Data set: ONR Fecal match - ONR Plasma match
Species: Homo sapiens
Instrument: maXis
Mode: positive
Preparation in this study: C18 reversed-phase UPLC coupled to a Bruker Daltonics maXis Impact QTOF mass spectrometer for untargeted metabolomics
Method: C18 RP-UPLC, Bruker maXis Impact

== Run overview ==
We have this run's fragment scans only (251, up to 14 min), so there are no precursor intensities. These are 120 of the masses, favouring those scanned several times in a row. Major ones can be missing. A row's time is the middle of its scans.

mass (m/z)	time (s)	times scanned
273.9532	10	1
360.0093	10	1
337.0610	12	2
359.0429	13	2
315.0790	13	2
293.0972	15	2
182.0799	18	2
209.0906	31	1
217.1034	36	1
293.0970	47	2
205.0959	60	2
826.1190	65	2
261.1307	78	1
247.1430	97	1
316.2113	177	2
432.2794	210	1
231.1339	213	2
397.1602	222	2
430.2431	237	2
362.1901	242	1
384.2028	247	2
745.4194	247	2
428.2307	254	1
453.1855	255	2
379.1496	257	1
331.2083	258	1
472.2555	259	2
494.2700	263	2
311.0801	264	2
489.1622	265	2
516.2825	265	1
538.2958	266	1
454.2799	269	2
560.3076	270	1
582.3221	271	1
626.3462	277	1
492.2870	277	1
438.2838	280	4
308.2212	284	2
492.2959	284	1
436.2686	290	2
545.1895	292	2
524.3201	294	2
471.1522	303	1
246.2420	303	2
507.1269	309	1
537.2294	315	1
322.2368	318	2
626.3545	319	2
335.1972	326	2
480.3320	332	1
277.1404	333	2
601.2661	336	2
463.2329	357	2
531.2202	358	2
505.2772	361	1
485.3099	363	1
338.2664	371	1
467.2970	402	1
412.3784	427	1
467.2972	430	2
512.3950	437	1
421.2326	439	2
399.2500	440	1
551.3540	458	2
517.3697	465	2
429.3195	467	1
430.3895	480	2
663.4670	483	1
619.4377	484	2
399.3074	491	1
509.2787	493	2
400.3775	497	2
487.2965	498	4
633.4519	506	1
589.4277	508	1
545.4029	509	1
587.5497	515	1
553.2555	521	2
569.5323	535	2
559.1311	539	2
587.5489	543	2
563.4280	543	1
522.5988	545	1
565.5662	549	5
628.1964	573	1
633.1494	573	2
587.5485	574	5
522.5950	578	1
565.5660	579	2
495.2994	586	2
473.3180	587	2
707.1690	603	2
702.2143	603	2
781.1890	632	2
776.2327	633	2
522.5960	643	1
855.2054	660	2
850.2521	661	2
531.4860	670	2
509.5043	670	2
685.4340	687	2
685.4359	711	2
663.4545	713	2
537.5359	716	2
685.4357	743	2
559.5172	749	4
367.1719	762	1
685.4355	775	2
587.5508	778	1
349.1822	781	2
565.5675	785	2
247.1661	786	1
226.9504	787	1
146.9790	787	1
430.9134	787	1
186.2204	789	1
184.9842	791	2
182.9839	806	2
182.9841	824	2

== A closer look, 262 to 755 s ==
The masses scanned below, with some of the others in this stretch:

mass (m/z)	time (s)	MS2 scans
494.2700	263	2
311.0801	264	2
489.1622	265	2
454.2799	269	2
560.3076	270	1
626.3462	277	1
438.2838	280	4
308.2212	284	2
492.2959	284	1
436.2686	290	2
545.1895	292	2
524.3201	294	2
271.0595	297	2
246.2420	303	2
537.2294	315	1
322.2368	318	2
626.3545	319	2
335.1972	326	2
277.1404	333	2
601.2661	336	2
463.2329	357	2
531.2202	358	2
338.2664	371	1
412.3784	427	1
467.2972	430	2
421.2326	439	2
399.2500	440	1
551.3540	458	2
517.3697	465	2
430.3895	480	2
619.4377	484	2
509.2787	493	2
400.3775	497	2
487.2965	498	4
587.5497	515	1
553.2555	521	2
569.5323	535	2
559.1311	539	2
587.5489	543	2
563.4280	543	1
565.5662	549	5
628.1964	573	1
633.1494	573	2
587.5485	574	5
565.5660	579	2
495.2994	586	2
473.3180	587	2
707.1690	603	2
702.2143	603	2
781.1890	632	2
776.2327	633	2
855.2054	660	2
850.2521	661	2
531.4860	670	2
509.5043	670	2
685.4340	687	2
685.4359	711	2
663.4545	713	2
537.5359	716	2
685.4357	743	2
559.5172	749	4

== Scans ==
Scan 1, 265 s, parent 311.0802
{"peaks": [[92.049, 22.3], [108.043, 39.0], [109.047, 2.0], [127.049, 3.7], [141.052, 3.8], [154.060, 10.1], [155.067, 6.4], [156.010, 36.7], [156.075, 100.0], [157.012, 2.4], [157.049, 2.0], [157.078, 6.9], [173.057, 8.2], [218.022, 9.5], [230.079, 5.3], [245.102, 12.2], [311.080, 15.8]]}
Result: Likely Sulfadimethoxine, COc1cc(NS(=O)(=O)c2ccc(N)cc2)nc(OC)n1 (C12H14N4O4S, [M+H]+). Estimated probability 0.79. Likely class: Benzene and substituted derivatives.
Possible structures for C12H14N4O4S [M+H]+ (probability): Sulfadimethoxine, COc1cc(NS(=O)(=O)c2ccc(N)cc2)nc(OC)n1, p=0.79 | sulphamoprine, COc1cc(OC)nc(NS(=O)(=O)c2ccc(N)cc2)n1, p=0.09 | Sulfadoxine, COc1ncnc(NS(=O)(=O)c2ccc(N)cc2)c1OC, p=0.05 | other, p=0.07
Assigned peaks: 311.080 = precursor | 245.102 = C12H13N4O2+ (H2O2S lost) | 218.022 = C6H8N3O4S+ (C6H7N lost) | 156.075 = C6H10N3O2+ (C6H5NO2S lost) | 156.010 = C6H6NO2S+ (C6H9N3O2 lost) | 154.060 = C6H8N3O2+ (C6H7NO2S lost) | 108.043 = C6H6NO+ | 92.049 = C6H6N+

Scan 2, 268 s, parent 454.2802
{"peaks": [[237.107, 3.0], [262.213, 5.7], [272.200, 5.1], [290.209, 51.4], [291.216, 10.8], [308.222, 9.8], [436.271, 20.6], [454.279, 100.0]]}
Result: C24H40NO7+; most likely C24H39NO7 as [M+H]+. No structure assigned. Estimated probability 0.87.
Assigned peaks: 454.279 = precursor | 436.271 = C24H38NO6+ (H2O lost) | 308.222 = C18H30NO3+ (C6H10O4 lost) | 291.216 = C15H31O5+ (C9H9NO2 lost) | 290.209 = C18H28NO2+ (C6H12O5 lost) | 272.200 = C18H26NO+ (C6H14O6 lost) | 262.213 = C17H28NO+ (C7H12O6 lost)

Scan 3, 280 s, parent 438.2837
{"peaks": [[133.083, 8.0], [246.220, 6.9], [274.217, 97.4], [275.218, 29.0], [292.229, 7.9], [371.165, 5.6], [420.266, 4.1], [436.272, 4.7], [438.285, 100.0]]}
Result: Best ion formula, uncertain: C24H40NO6+. Estimated probability 0.57.
Assigned peaks: 438.285 = precursor | 274.217 = C18H28NO+ (C6H12O5 lost) | 246.220 = C17H28N+ (C7H12O6 lost)

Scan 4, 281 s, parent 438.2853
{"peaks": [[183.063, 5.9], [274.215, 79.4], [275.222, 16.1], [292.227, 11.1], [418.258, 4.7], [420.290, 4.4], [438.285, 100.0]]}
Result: Best ion formula, uncertain: C24H40NO6+. Estimated probability 0.57.
Assigned peaks: 438.285 = precursor | 292.227 = C18H30NO2+ (C6H10O4 lost) | 274.215 = C18H28NO+ (C6H12O5 lost) | 183.063 = C9H11O4+

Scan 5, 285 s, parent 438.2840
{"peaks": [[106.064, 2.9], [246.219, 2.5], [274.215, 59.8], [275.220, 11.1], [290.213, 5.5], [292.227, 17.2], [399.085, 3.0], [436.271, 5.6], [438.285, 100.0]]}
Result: Best ion formula, uncertain: C24H40NO6+. Estimated probability 0.57.
Assigned peaks: 438.285 = precursor | 292.227 = C18H30NO2+ (C6H10O4 lost) | 274.215 = C18H28NO+ (C6H12O5 lost) | 246.219 = C17H28N+ (C7H12O6 lost) | 106.064 = C7H8N+

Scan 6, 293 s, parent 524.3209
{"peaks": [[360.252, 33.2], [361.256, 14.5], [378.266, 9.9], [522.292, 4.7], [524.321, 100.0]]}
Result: C28H46NO8+; most likely C28H45NO8 as [M+H]+. No structure assigned. This scan alone may not settle the call. Estimated probability 0.83.
Assigned peaks: 524.321 = precursor | 360.252 = C22H34NO3+ (C6H12O5 lost)

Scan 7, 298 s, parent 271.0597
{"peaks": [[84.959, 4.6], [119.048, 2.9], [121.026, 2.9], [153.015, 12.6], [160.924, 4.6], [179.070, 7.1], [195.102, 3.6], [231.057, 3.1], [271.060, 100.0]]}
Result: The ion is C15H11O5+.

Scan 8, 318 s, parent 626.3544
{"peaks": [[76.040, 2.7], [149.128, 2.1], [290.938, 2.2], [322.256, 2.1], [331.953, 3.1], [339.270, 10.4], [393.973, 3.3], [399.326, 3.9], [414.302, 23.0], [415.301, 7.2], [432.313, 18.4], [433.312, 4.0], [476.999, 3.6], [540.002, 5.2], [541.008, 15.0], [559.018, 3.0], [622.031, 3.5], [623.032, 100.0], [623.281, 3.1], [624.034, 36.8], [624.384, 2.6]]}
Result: C32H52NO11+; most likely C32H51NO11 as [M+H]+. No structure assigned. Some main peaks are unassigned, so the spectrum may be mixed.

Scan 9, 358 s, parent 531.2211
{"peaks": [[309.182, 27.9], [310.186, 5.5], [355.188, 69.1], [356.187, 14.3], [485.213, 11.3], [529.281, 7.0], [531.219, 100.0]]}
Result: C26H36NaO10+; most likely C26H36O10 as [M+Na]+. No structure assigned. Estimated probability 0.90.
Assigned peaks: 531.219 = precursor | 485.213 = C25H34NaO8+ (CH2O2 lost)

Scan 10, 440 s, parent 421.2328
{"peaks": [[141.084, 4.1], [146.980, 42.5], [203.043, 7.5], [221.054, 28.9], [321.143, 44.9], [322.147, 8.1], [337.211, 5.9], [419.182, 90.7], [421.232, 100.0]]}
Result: C18H39NaO7P+; most likely C18H39O7P as [M+Na]+. No structure assigned. Estimated probability 0.93. Likely class: Organic phosphoric acids and derivatives. This scan alone may not settle the call.
Possible structures for C18H39O7P [M+Na]+ (probability): Tri(butoxyethyl)phosphate, CCCCOCCOP(=O)(OCCOCCCC)OCCOCCCC, p=0.16 | other, p=0.84
Assigned peaks: 421.232 = precursor | 337.211 = C16H34O5P+ (C2H5NaO2 lost) | 321.143 = C12H27NaO6P+ (C6H12O lost) | 146.980 = C2H5NaO4P+

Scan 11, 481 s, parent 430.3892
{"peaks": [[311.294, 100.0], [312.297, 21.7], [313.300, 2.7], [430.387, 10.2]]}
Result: Tentatively bis(2-hydroxyethyl)-methyl-(2-octadecanoyloxyethyl)azanium, CCCCCCCCCCCCCCCCCC(=O)OCC[N+](C)(CCO)CCO or a related isomer (C25H52NO4, [M]+). Estimated probability 0.62.
Assigned peaks: 430.387 = precursor | 311.294 = C20H39O2+ (C5H13NO2 lost)

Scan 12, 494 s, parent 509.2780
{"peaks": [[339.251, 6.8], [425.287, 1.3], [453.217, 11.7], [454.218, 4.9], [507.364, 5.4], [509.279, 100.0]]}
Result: [M+Na]+ of C29H43O4P; best candidate, uncertain: CC(C)(C)c1cc2c(c(C(C)(C)C)c1)OP(=O)(O)Oc1c(cc(C(C)(C)C)cc1C(C)(C)C)C2. This ion alone may not settle the call. Estimated probability 0.53.
Assigned peaks: 509.279 = precursor | 453.217 = C25H35NaO4P+ (C4H8 lost)

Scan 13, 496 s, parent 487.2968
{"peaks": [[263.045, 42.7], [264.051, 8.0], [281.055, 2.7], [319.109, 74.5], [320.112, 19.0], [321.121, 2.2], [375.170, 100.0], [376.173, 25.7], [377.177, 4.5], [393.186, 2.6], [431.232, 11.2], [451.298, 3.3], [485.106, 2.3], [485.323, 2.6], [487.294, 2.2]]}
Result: Appears at about the same time as scan 12, and together they fit one molecule, C29H43O4P, as [M+Na]+ there and [M+H]+ here. [M+H]+ of C29H43O4P; best candidate, uncertain: CC(C)(C)c1cc2c(c(C(C)(C)C)c1)OP(=O)(O)Oc1c(cc(C(C)(C)C)cc1C(C)(C)C)C2. Estimated probability 0.58. Likely class: Organic phosphoric acids and derivatives.
Possible structures for C29H43O4P [M+H]+ (probability): CC(C)(C)c1cc2c(c(C(C)(C)C)c1)OP(=O)(O)Oc1c(cc(C(C)(C)C)cc1C(C)(C)C)C2, p=0.58 | other, p=0.42
Assigned peaks: 487.294 = precursor | 431.232 = C25H36O4P+ (C4H8 lost) | 375.170 = C21H28O4P+ (C8H16 lost) | 319.109 = C17H20O4P+ (C12H24 lost)

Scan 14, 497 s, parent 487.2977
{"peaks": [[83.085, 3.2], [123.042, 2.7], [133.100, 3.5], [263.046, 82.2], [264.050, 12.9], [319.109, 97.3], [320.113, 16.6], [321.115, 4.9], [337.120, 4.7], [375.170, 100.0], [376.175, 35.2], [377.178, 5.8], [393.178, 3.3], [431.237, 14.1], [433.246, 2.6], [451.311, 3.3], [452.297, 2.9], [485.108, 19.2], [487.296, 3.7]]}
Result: Elutes with scan 12, and together they fit one molecule, C29H43O4P, as [M+Na]+ there and [M+H]+ here. [M+H]+ of C29H43O4P; best candidate, uncertain: CC(C)(C)c1cc2c(c(C(C)(C)C)c1)OP(=O)(O)Oc1c(cc(C(C)(C)C)cc1C(C)(C)C)C2. Estimated probability 0.58. Likely class: Organic phosphoric acids and derivatives.
Possible structures for C29H43O4P [M+H]+ (probability): CC(C)(C)c1cc2c(c(C(C)(C)C)c1)OP(=O)(O)Oc1c(cc(C(C)(C)C)cc1C(C)(C)C)C2, p=0.58 | other, p=0.42
Assigned peaks: 487.296 = precursor | 375.170 = C21H28O4P+ (C8H16 lost) | 319.109 = C17H20O4P+ (C12H24 lost)

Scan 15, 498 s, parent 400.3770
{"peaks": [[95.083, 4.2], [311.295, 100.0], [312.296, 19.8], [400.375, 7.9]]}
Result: C24H50NO3+; most likely C24H50NO3 as [M]+. No structure assigned. Estimated probability 0.83.
Possible structures for C24H50NO3 [M]+ (probability): 2-hydroxyethyl-dimethyl-(2-octadecanoyloxyethyl)azanium, CCCCCCCCCCCCCCCCCC(=O)OCC[N+](C)(C)CCO, p=0.46 | other, p=0.54
Assigned peaks: 400.375 = precursor | 311.295 = C20H39O2+ (C4H11NO lost)

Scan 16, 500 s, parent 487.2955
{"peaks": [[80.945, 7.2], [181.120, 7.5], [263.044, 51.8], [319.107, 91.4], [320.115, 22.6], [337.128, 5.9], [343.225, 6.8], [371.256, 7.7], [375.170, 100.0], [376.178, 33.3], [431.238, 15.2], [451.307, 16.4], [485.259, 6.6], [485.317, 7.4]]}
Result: Elutes with scan 12, and together they fit one molecule, C29H43O4P, as [M+Na]+ there and [M+H]+ here. [M+H]+ of C29H43O4P; best candidate, uncertain: CC(C)(C)c1cc2c(c(C(C)(C)C)c1)OP(=O)(O)Oc1c(cc(C(C)(C)C)cc1C(C)(C)C)C2. Estimated probability 0.56.
Possible structures for C29H43O4P [M+H]+ (probability): CC(C)(C)c1cc2c(c(C(C)(C)C)c1)OP(=O)(O)Oc1c(cc(C(C)(C)C)cc1C(C)(C)C)C2, p=0.56 | other, p=0.44
Assigned peaks: 375.170 = C21H28O4P+ (C8H16 lost) | 319.107 = C17H20O4P+ (C12H24 lost)

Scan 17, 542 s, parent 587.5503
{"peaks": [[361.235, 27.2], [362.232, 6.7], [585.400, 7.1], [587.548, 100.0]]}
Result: The ion is C36H72N2NaO2+. This ion alone may not settle the call.

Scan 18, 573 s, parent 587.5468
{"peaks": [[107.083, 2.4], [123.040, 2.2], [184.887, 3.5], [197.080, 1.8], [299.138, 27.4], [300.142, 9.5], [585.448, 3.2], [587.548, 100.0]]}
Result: The ion is C36H72N2NaO2+. This ion alone may not settle the call.

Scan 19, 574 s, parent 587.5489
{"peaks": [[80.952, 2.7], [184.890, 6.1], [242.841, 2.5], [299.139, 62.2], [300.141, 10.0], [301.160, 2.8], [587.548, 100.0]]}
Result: The ion is C36H72N2NaO2+. This ion alone may not settle the call.

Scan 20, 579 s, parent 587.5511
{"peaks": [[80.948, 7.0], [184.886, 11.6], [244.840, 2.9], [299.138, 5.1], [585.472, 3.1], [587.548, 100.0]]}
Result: The ion is C36H72N2NaO2+. This ion alone may not settle the call.

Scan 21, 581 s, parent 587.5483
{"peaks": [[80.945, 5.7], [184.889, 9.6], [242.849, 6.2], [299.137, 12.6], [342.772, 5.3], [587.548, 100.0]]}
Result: The ion is C36H72N2NaO2+. This ion alone may not settle the call.

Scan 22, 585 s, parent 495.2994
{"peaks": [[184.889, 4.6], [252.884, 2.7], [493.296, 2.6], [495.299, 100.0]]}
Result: The ion is C29H45NaO3P+. This ion alone may not settle the call.

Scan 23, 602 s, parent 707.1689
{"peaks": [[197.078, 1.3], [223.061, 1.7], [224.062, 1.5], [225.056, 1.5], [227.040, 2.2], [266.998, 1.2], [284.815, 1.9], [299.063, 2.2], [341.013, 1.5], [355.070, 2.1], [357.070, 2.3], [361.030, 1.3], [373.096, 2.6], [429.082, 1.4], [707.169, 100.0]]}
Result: Reads as siloxane background ion. This scan alone may not settle the call. Estimated probability 0.92.

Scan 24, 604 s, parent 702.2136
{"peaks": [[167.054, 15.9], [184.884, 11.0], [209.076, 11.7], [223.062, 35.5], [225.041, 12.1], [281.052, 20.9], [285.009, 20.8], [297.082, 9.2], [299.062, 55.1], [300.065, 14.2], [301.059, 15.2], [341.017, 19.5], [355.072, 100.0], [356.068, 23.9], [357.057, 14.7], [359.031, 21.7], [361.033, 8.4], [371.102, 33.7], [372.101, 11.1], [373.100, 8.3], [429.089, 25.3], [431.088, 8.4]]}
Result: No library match. Formula candidates: C37H36NO13+ 0.08.

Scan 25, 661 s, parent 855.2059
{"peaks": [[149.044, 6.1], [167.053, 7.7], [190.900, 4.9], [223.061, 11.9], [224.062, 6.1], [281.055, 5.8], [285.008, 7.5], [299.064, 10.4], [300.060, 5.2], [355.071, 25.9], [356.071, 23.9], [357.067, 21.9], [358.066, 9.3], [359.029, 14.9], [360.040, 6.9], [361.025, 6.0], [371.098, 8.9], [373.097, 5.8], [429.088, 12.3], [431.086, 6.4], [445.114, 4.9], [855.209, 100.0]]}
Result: Reads as siloxane background ion. Estimated probability 0.95.

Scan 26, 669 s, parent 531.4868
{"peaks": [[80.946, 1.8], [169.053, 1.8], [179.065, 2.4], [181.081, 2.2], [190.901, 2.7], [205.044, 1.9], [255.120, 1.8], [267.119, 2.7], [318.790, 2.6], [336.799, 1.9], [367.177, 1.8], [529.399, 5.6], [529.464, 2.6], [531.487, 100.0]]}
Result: The ion is C32H64N2NaO2+. This ion alone may not settle the call.

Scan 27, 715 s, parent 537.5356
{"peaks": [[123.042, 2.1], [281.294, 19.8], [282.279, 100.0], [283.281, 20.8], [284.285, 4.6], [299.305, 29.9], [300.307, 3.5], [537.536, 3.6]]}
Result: Tentatively N-[2-(hexadecanoylamino)ethyl]hexadecanamide, CCCCCCCCCCCCCCCC(=O)NCCNC(=O)CCCCCCCCCCCCCCC or a related isomer (C34H68N2O2, [M+H]+). Estimated probability 0.68. Likely class: Fatty Acyls.
Assigned peaks: 537.536 = precursor | 299.305 = C18H39N2O+ | 282.279 = C18H36NO+ | 281.294 = C18H37N2+

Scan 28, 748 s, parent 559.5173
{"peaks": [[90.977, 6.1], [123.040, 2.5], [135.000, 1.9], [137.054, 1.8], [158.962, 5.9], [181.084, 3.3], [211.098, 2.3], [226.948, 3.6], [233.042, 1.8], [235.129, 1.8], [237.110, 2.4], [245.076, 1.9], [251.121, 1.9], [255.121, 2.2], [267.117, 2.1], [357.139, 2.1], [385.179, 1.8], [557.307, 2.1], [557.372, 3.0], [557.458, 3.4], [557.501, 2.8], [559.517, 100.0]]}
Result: Reads as inorganic or metal-containing ion. This scan alone may not settle the call. Estimated probability 0.75.

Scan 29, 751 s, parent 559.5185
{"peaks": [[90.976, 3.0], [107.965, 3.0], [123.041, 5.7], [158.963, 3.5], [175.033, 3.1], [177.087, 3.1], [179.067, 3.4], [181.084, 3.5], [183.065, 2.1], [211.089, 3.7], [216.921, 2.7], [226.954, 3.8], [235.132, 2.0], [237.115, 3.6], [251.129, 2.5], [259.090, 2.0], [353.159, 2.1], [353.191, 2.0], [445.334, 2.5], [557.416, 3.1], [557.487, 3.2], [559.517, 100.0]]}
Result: Reads as inorganic or metal-containing ion. This scan alone may not settle the call. Estimated probability 0.66.

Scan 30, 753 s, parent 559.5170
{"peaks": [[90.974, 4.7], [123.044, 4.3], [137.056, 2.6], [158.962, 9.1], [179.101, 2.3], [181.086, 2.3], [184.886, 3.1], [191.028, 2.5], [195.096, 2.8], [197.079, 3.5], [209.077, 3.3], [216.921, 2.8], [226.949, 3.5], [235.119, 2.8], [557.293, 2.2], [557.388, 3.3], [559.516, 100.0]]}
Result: Reads as inorganic or metal-containing ion. This scan alone may not settle the call. Estimated probability 0.74.

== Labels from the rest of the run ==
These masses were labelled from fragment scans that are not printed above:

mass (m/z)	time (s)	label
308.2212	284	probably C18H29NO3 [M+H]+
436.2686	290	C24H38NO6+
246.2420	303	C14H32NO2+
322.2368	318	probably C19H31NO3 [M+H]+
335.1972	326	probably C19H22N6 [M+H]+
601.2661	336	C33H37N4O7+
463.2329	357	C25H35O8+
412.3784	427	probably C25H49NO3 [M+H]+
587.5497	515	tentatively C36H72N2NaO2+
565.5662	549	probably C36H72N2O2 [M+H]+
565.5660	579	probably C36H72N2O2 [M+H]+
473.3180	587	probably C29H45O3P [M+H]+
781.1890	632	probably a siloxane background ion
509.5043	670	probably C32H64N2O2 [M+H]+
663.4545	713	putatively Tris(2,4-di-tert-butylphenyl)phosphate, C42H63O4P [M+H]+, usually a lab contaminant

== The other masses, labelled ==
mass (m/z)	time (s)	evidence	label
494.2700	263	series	likely an ethoxylated polymer, in a series with steps of C2H4O
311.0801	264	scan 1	likely Sulfadimethoxine, C12H14N4O4S [M+H]+, often an added standard
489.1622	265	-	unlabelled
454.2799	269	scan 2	probably C24H39NO7 [M+H]+
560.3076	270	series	likely an ethoxylated polymer, in a series with steps of C2H4O
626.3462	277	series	likely an ethoxylated polymer, in a series with steps of C2H4O
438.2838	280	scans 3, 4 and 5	tentatively C24H40NO6+
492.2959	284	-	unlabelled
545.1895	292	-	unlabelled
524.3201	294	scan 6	probably C28H45NO8 [M+H]+
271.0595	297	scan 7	probably C15H11O5+
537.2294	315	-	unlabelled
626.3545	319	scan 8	probably C32H51NO11 [M+H]+ (the spectrum may be mixed)
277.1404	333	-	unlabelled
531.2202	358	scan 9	probably C26H36O10 [M+Na]+
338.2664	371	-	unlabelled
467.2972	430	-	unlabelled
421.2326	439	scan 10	probably C18H39O7P [M+Na]+
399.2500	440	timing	probably [M+H]+ of the molecule that gives 421.2326 (C18H39O7P)
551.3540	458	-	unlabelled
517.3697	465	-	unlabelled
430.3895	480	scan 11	tentatively bis(2-hydroxyethyl)-methyl-(2-octadecanoyloxyethyl)azanium or an isomer, C25H52NO4 [M]+, usually a lab contaminant
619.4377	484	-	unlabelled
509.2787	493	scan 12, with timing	probably [M+Na]+ of the molecule that gives 487.2965 (C29H43O4P), usually a lab contaminant
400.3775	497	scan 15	probably C24H50NO3 [M]+
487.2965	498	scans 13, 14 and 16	tentatively CC(C)(C)c1cc2c(c(C(C)(C)C)c1)OP(=O)(O)Oc1c(cc(C(C)(C)C)cc1C(C)(C)C)C2, C29H43O4P [M+H]+, usually a lab contaminant
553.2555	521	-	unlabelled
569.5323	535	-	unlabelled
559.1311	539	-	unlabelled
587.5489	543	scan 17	probably C36H72N2NaO2+
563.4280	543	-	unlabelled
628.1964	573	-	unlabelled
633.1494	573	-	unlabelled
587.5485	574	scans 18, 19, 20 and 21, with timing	probably [M+Na]+ of the molecule that gives 565.5660 (C36H72N2O2)
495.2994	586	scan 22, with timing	probably [M+Na]+ of the molecule that gives 473.3180 (C29H45O3P)
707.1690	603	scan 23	probably a siloxane background ion
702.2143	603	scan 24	unlabelled
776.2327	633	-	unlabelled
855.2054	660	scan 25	probably a siloxane background ion
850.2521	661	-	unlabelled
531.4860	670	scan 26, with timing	probably [M+Na]+ of the molecule that gives 509.5043 (C32H64N2O2)
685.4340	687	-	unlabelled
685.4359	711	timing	probably [M+Na]+ of the molecule that gives 663.4545 (putatively Tris(2,4-di-tert-butylphenyl)phosphate), usually a lab contaminant
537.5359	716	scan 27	tentatively N-[2-(hexadecanoylamino)ethyl]hexadecanamide or an isomer, C34H68N2O2 [M+H]+, usually a lab contaminant
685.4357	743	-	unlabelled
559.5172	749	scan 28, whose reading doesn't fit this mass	unlabelled

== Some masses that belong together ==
- At 439 s, 2 masses probably come from one molecule, C18H39O7P: 421.2326 [M+Na]+ and 399.2500 [M+H]+.
- At 498 s, 2 masses probably come from one molecule, tentatively CC(C)(C)c1cc2c(c(C(C)(C)C)c1)OP(=O)(O)Oc1c(cc(C(C)(C)C)cc1C(C)(C)C)C2 (C29H43O4P), usually a lab contaminant: 487.2965 [M+H]+ and 509.2787 [M+Na]+.
- At 579 s, 2 masses probably come from one molecule, C36H72N2O2: 565.5660 [M+H]+ and 587.5485 [M+Na]+.
- At 587 s, 2 masses probably come from one molecule, C29H45O3P: 473.3180 [M+H]+ and 495.2994 [M+Na]+.
- At 670 s, 2 masses probably come from one molecule, C32H64N2O2: 509.5043 [M+H]+ and 531.4860 [M+Na]+.
- At 713 s, 2 masses probably come from one molecule, putatively Tris(2,4-di-tert-butylphenyl)phosphate (C42H63O4P), usually a lab contaminant: 663.4545 [M+H]+ and 685.4359 [M+Na]+.